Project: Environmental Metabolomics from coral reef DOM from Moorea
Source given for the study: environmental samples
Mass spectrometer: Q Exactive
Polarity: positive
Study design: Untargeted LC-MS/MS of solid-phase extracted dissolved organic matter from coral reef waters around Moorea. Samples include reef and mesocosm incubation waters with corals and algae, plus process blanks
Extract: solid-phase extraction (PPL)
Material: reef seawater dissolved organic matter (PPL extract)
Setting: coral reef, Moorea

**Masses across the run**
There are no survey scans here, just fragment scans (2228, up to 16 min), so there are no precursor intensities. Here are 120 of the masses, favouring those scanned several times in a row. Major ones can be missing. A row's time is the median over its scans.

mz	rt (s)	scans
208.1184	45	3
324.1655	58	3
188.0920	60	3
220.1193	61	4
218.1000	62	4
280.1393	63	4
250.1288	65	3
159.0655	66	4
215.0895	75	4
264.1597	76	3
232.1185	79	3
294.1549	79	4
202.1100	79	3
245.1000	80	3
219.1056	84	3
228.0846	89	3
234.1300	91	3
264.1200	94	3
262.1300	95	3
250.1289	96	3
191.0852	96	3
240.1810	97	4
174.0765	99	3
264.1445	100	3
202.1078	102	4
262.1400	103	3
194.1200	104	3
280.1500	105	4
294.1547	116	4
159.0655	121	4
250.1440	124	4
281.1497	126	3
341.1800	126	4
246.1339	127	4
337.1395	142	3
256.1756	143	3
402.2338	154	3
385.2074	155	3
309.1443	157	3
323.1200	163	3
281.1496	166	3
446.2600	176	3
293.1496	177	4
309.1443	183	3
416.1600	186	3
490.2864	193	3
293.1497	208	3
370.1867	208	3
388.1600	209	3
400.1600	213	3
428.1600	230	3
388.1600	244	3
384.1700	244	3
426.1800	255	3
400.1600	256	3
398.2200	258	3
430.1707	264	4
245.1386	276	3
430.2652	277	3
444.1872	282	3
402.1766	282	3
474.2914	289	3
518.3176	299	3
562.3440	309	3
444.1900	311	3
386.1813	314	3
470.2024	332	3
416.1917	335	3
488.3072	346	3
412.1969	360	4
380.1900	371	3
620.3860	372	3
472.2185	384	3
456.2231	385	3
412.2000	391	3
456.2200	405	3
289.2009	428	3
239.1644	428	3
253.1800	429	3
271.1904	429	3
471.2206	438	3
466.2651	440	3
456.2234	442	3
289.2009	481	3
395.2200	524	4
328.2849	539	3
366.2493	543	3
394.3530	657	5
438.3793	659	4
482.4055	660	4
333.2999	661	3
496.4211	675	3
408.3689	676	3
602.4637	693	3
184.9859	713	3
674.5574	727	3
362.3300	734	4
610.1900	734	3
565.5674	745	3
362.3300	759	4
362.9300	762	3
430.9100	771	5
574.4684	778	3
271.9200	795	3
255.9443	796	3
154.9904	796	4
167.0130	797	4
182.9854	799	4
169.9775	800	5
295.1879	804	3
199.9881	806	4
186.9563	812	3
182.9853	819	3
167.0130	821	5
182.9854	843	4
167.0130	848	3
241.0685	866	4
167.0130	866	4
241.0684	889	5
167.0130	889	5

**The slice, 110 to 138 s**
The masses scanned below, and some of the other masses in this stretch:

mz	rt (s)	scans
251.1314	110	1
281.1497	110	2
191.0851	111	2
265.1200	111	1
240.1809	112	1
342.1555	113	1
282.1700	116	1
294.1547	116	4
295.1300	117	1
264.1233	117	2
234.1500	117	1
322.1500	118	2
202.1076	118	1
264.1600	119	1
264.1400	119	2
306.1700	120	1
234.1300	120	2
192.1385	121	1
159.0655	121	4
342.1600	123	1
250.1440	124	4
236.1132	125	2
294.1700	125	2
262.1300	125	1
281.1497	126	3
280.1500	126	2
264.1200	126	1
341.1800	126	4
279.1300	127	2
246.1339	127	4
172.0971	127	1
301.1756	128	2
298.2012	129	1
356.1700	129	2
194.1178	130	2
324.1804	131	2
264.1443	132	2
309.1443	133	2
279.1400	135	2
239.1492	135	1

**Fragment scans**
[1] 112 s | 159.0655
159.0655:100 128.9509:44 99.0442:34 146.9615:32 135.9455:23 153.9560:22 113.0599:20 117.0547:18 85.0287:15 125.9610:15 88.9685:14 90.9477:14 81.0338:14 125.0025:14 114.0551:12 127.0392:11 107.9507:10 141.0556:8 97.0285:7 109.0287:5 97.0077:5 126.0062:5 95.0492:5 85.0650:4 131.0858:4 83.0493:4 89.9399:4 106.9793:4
Likely formula C7H10O4 ([M+H]+, ion C7H11O4+).

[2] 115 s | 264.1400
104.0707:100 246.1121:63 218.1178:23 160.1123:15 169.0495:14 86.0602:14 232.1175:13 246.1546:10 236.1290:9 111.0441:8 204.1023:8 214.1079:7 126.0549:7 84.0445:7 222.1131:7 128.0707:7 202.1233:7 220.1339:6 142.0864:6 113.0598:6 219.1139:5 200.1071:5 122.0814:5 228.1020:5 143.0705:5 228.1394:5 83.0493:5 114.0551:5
Small ions: 160.1123 C11H14N+, 86.0602 C4H8NO+, 84.0445 C4H6NO+. Formula: undetermined. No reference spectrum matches.

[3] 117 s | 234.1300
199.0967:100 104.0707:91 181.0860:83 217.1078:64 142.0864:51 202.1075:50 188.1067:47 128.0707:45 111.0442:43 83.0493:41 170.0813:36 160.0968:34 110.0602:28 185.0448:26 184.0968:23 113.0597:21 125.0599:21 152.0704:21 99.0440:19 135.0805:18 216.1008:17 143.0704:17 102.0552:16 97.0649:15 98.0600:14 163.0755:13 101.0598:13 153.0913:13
Formula: undetermined. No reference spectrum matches.

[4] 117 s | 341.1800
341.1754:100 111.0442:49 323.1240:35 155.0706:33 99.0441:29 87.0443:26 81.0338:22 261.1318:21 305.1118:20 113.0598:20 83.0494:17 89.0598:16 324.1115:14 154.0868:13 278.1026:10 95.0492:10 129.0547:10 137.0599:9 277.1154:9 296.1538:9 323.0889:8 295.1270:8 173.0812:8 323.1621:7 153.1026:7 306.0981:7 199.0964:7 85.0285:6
Small ions: 173.0812 C8H13O4+, 155.0706 C8H11O3+, 154.0868 C8H12NO2+, 153.1026 C8H13N2O+, 137.0599 C8H9O2+, 129.0547 C6H9O3+, 113.0598 C6H9O2+, 111.0442 C6H7O2+, 99.0441 C5H7O2+, 95.0492 C6H7O+, 89.0598 C4H9O2+, 87.0443 C4H7O2+, 85.0285 C4H5O2+, 83.0494 C5H7O+, 81.0338 C5H5O+. Formula: undetermined. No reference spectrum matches.

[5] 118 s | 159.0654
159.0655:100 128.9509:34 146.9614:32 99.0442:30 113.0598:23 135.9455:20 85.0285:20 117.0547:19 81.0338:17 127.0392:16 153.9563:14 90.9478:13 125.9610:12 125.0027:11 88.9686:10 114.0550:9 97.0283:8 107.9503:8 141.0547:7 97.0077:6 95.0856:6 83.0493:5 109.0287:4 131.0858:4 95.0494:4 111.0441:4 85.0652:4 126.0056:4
Ion formula C7H11O4+; adduct and structure open. May be an in-source fragment.

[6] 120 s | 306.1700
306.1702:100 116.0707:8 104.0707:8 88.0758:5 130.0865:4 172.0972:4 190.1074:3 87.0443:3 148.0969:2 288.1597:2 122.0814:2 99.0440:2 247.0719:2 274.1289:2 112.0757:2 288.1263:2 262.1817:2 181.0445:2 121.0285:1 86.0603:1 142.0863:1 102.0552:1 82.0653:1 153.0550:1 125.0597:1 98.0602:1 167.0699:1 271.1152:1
Likely formula C17H23NO4 ([M+H]+, ion C17H24NO4+).
Peak formulas, by exact mass:
  82.0653: C5H8N+
  86.0603: C4H8NO+
  87.0443: C4H7O2+
  88.0758: C4H10NO+
  98.0602: C5H8NO+
  99.0440: C5H7O2+
  102.0552: C4H8NO2+
  104.0707: C4H10NO2+
  112.0757: C6H10NO+
  116.0707: C5H10NO2+
  121.0285: C7H5O2+
  122.0814: C4H12NO3+
  125.0597: C7H9O2+
  130.0865: C6H12NO2+
  142.0863: C7H12NO2+
  148.0969: C6H14NO3+
  153.0550: C8H9O3+
  167.0699: C9H11O3+
  172.0972: C8H14NO3+
  190.1074: C8H16NO4+
  288.1597: C17H22NO3+
  306.1702: precursor

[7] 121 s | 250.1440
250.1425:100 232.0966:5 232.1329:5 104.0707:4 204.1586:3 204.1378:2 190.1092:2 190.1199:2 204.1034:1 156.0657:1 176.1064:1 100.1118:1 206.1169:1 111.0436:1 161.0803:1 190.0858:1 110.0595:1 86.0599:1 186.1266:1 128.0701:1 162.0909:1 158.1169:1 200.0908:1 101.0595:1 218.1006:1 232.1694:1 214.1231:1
Precursor loses H2O to 232.1329, 2 H2O to 214.1231, CH2O2 to 204.1378. Small ions: 156.0657 C7H10NO3+, 104.0707 C4H10NO2+, 101.0595 C5H9O2+, 100.1118 C6H14N+, 86.0599 C4H8NO+. Formula: undetermined. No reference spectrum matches.

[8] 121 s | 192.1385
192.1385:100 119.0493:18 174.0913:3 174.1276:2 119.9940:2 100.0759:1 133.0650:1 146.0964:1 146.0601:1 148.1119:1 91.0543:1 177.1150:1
Likely DEET, CCN(CC)C(=O)c1cccc(C)c1 (C12H17NO, [M+H]+). Class: Benzene and substituted derivatives.
Structure candidates for C12H17NO [M+H]+, most likely first:
  0.80 DEET, CCN(CC)C(=O)c1cccc(C)c1
  0.20 something else
Peak formulas, by exact mass:
  91.0543: C7H7+
  100.0759: C5H10NO+
  119.0493: C8H7O+
  133.0650: C9H9O+
  146.0964: C10H12N+
  148.1119: C10H14N+
  174.1276: C12H16N+
  192.1385: precursor

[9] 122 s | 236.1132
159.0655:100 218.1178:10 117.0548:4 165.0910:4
Likely triacetin, CC(=O)OCC(COC(C)=O)OC(C)=O (C9H14O6, [M+NH4]+).
Structure candidates for C9H14O6 [M+NH4]+, most likely first:
  0.81 triacetin, CC(=O)OCC(COC(C)=O)OC(C)=O
  0.04 1,1-diacetyloxypropan-2-yl acetate, CC(=O)OC(C)C(OC(C)=O)OC(C)=O
  0.15 something else
Peak formulas, by exact mass:
  117.0548: C5H9O3+
  159.0655: C7H11O4+

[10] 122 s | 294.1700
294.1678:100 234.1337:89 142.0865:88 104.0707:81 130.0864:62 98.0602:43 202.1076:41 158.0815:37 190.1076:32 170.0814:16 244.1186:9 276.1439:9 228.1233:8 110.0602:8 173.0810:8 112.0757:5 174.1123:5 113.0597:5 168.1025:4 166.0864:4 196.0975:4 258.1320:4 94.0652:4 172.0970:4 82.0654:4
Small ions: 174.1123 C8H16NO3+, 173.0810 C8H13O4+, 170.0814 C8H12NO3+, 158.0815 C7H12NO3+, 142.0865 C7H12NO2+, 130.0864 C6H12NO2+, 113.0597 C6H9O2+, 112.0757 C6H10NO+, 110.0602 C6H8NO+, 104.0707 C4H10NO2+, 98.0602 C5H8NO+. Formula: undetermined. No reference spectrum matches.

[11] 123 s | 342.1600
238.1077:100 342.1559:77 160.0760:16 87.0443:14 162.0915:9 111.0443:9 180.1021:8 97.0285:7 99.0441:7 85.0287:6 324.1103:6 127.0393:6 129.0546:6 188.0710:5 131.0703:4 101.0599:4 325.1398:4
Small ions: 129.0546 C6H9O3+, 127.0393 C6H7O3+, 111.0443 C6H7O2+, 99.0441 C5H7O2+, 97.0285 C5H5O2+, 87.0443 C4H7O2+, 85.0287 C4H5O2+. Formula: undetermined. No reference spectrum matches.

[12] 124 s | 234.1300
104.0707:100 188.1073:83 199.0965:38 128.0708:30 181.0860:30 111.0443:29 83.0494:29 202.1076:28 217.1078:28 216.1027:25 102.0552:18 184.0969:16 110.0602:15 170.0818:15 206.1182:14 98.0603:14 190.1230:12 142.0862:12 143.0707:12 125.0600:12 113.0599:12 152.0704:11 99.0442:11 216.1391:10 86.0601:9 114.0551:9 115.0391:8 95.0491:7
Formula: undetermined. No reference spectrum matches.

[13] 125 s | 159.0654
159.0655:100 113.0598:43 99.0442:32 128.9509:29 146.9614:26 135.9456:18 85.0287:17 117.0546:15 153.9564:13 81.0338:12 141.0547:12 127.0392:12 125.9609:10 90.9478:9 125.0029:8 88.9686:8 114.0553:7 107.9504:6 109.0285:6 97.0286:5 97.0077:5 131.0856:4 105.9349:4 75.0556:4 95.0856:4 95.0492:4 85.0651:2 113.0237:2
Ion formula C7H11O4+; adduct and structure open. May be an in-source fragment.
Peak formulas, by exact mass:
  81.0338: C5H5O+
  85.0287: C4H5O2+
  85.0651: C5H9O+
  95.0492: C6H7O+
  97.0286: C5H5O2+
  99.0442: C5H7O2+
  109.0285: C6H5O2+
  113.0237: C5H5O3+
  113.0598: C6H9O2+
  117.0546: C5H9O3+
  127.0392: C6H7O3+
  141.0547: C7H9O3+
  159.0655: precursor

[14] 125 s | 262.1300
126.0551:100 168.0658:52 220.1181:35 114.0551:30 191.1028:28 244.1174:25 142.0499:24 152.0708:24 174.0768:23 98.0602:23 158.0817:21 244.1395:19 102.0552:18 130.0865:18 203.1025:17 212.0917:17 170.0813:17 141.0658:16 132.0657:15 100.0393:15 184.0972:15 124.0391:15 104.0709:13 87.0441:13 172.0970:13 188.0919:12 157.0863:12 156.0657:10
Tentative composition C11H20NO6+. A better scan would help confirm this.
Peak formulas, by exact mass:
  87.0441: C4H7O2+
  98.0602: C5H8NO+
  100.0393: C4H6NO2+
  102.0552: C4H8NO2+
  104.0709: C4H10NO2+
  114.0551: C5H8NO2+
  124.0391: C6H6NO2+
  126.0551: C6H8NO2+
  130.0865: C6H12NO2+
  132.0657: C5H10NO3+
  142.0499: C6H8NO3+
  152.0708: C8H10NO2+
  156.0657: C7H10NO3+
  157.0863: C8H13O3+
  158.0817: C7H12NO3+
  168.0658: C8H10NO3+
  170.0813: C8H12NO3+
  172.0970: C8H14NO3+
  174.0768: C7H12NO4+
  184.0972: C9H14NO3+
  188.0919: C8H14NO4+
  212.0917: C10H14NO4+
  220.1181: C9H18NO5+
  244.1174: C11H18NO5+

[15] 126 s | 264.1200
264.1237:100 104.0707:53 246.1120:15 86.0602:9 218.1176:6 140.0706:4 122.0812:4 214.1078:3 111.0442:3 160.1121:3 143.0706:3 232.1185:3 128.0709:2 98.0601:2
Small ions: 143.0706 C7H11O3+, 140.0706 C7H10NO2+, 122.0812 C4H12NO3+, 111.0442 C6H7O2+, 104.0707 C4H10NO2+, 86.0602 C4H8NO+. Candidate ion formulas, none certain: C9H18N3O6+, score 0.10. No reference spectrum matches.

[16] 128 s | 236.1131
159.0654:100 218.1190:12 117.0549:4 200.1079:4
Likely triacetin, CC(=O)OCC(COC(C)=O)OC(C)=O (C9H14O6, [M+NH4]+).
Structure candidates for C9H14O6 [M+NH4]+, most likely first:
  0.81 triacetin, CC(=O)OCC(COC(C)=O)OC(C)=O
  0.04 1,1-diacetyloxypropan-2-yl acetate, CC(=O)OC(C)C(OC(C)=O)OC(C)=O
  0.15 something else
Peak formulas, by exact mass:
  117.0549: C5H9O3+
  159.0654: C7H11O4+

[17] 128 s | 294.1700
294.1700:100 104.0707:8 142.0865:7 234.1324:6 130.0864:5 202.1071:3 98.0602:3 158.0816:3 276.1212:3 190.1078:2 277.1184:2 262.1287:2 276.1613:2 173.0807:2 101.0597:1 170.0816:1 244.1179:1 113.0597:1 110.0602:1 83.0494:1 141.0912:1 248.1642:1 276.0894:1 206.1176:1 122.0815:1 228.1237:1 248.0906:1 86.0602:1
Tentative composition C16H24NO4+. A better scan would help confirm this.
Peak formulas, by exact mass:
  83.0494: C5H7O+
  86.0602: C4H8NO+
  98.0602: C5H8NO+
  101.0597: C5H9O2+
  104.0707: C4H10NO2+
  110.0602: C6H8NO+
  113.0597: C6H9O2+
  122.0815: C4H12NO3+
  130.0864: C6H12NO2+
  141.0912: C8H13O2+
  142.0865: C7H12NO2+
  158.0816: C7H12NO3+
  170.0816: C8H12NO3+
  173.0807: C8H13O4+
  190.1078: C8H16NO4+
  202.1071: C9H16NO4+
  206.1176: C12H16NO2+
  228.1237: C11H18NO4+
  248.1642: C15H22NO2+
  294.1700: precursor

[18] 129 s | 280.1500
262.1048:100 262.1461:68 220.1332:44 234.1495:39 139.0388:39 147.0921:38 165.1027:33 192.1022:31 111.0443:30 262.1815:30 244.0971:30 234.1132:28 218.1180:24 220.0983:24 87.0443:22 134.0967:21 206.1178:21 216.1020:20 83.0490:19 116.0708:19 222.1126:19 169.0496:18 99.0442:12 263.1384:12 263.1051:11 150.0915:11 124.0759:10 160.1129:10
Small ions: 165.1027 C9H13N2O+, 147.0921 C9H11N2+, 134.0967 C9H12N+, 124.0759 C7H10NO+, 116.0708 C5H10NO2+, 99.0442 C5H7O2+, 87.0443 C4H7O2+, 83.0490 C5H7O+. Formula: undetermined. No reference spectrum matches.

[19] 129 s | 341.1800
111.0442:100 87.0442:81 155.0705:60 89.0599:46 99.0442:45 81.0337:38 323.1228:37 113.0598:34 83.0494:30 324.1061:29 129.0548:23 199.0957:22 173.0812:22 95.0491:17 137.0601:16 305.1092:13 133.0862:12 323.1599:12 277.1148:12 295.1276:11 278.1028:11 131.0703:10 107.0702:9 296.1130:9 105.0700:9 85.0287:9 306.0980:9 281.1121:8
Small ions: 173.0812 C8H13O4+, 155.0705 C8H11O3+, 137.0601 C8H9O2+, 133.0862 C6H13O3+, 131.0703 C6H11O3+, 129.0548 C6H9O3+, 113.0598 C6H9O2+, 111.0442 C6H7O2+, 107.0702 C4H11O3+, 105.0700 C8H9+, 99.0442 C5H7O2+, 95.0491 C6H7O+, 89.0599 C4H9O2+, 87.0442 C4H7O2+, 85.0287 C4H5O2+, 83.0494 C5H7O+, 81.0337 C5H5O+. Formula: undetermined. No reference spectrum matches.

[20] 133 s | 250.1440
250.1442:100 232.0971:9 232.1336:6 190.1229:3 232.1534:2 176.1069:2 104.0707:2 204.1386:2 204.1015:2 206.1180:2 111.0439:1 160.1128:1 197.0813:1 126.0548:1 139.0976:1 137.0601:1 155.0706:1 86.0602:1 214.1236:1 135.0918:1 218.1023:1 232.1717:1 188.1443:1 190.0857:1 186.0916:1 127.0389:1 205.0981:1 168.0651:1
Ion formula C14H20NO3+; adduct and structure open.
Peak formulas, by exact mass:
  86.0602: C4H8NO+
  104.0707: C4H10NO2+
  111.0439: C6H7O2+
  126.0548: C6H8NO2+
  127.0389: C6H7O3+
  137.0601: C8H9O2+
  155.0706: C8H11O3+
  160.1128: C11H14N+
  168.0651: C8H10NO3+
  176.1069: C11H14NO+
  186.0916: C12H12NO+
  188.1443: C13H18N+
  190.0857: C11H12NO2+
  190.1229: C12H16NO+
  204.1015: C12H14NO2+
  204.1386: C13H18NO+
  206.1180: C12H16NO2+
  214.1236: C14H16NO+
  232.1336: C14H18NO2+
  250.1442: precursor

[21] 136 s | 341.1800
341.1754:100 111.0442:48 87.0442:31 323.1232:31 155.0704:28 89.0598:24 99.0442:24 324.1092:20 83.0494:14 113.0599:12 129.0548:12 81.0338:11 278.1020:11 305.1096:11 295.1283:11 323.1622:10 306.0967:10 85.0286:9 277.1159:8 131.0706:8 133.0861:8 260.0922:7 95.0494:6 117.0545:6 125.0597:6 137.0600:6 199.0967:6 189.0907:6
Small ions: 155.0704 C8H11O3+, 137.0600 C8H9O2+, 133.0861 C6H13O3+, 131.0706 C6H11O3+, 129.0548 C6H9O3+, 125.0597 C7H9O2+, 117.0545 C5H9O3+, 113.0599 C6H9O2+, 111.0442 C6H7O2+, 99.0442 C5H7O2+, 95.0494 C6H7O+, 89.0598 C4H9O2+, 87.0442 C4H7O2+, 85.0286 C4H5O2+, 83.0494 C5H7O+, 81.0338 C5H5O+. Formula: undetermined. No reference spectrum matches.

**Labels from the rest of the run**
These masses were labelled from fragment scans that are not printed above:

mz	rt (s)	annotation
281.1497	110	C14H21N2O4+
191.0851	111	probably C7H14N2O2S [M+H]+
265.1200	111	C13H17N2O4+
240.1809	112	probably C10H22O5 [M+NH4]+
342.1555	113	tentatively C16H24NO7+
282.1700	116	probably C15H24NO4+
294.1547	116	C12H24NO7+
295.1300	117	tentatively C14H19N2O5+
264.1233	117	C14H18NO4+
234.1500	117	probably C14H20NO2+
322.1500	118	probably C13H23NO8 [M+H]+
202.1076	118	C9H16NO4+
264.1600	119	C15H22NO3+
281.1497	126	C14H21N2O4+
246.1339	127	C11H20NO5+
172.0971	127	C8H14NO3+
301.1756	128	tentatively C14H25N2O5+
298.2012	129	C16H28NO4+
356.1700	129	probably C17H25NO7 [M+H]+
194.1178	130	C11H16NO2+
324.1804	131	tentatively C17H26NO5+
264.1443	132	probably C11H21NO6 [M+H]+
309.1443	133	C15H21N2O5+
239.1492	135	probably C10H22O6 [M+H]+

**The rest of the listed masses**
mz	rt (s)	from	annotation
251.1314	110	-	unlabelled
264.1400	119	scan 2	unlabelled
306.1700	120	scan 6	probably C17H23NO4 [M+H]+
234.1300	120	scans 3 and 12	unlabelled
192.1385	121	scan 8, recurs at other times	likely DEET, C12H17NO [M+H]+ (perhaps background, or a peak's tail)
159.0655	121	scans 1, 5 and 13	probably C7H10O4 [M+H]+
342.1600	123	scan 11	unlabelled
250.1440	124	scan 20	C14H20NO3+
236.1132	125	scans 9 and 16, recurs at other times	likely triacetin, C9H14O6 [M+NH4]+ (perhaps background, or a peak's tail)
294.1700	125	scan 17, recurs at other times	tentatively C16H24NO4+ (perhaps background, or a peak's tail)
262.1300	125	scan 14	tentatively C11H20NO6+
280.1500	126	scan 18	unlabelled
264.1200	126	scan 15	unlabelled
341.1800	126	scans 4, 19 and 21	unlabelled
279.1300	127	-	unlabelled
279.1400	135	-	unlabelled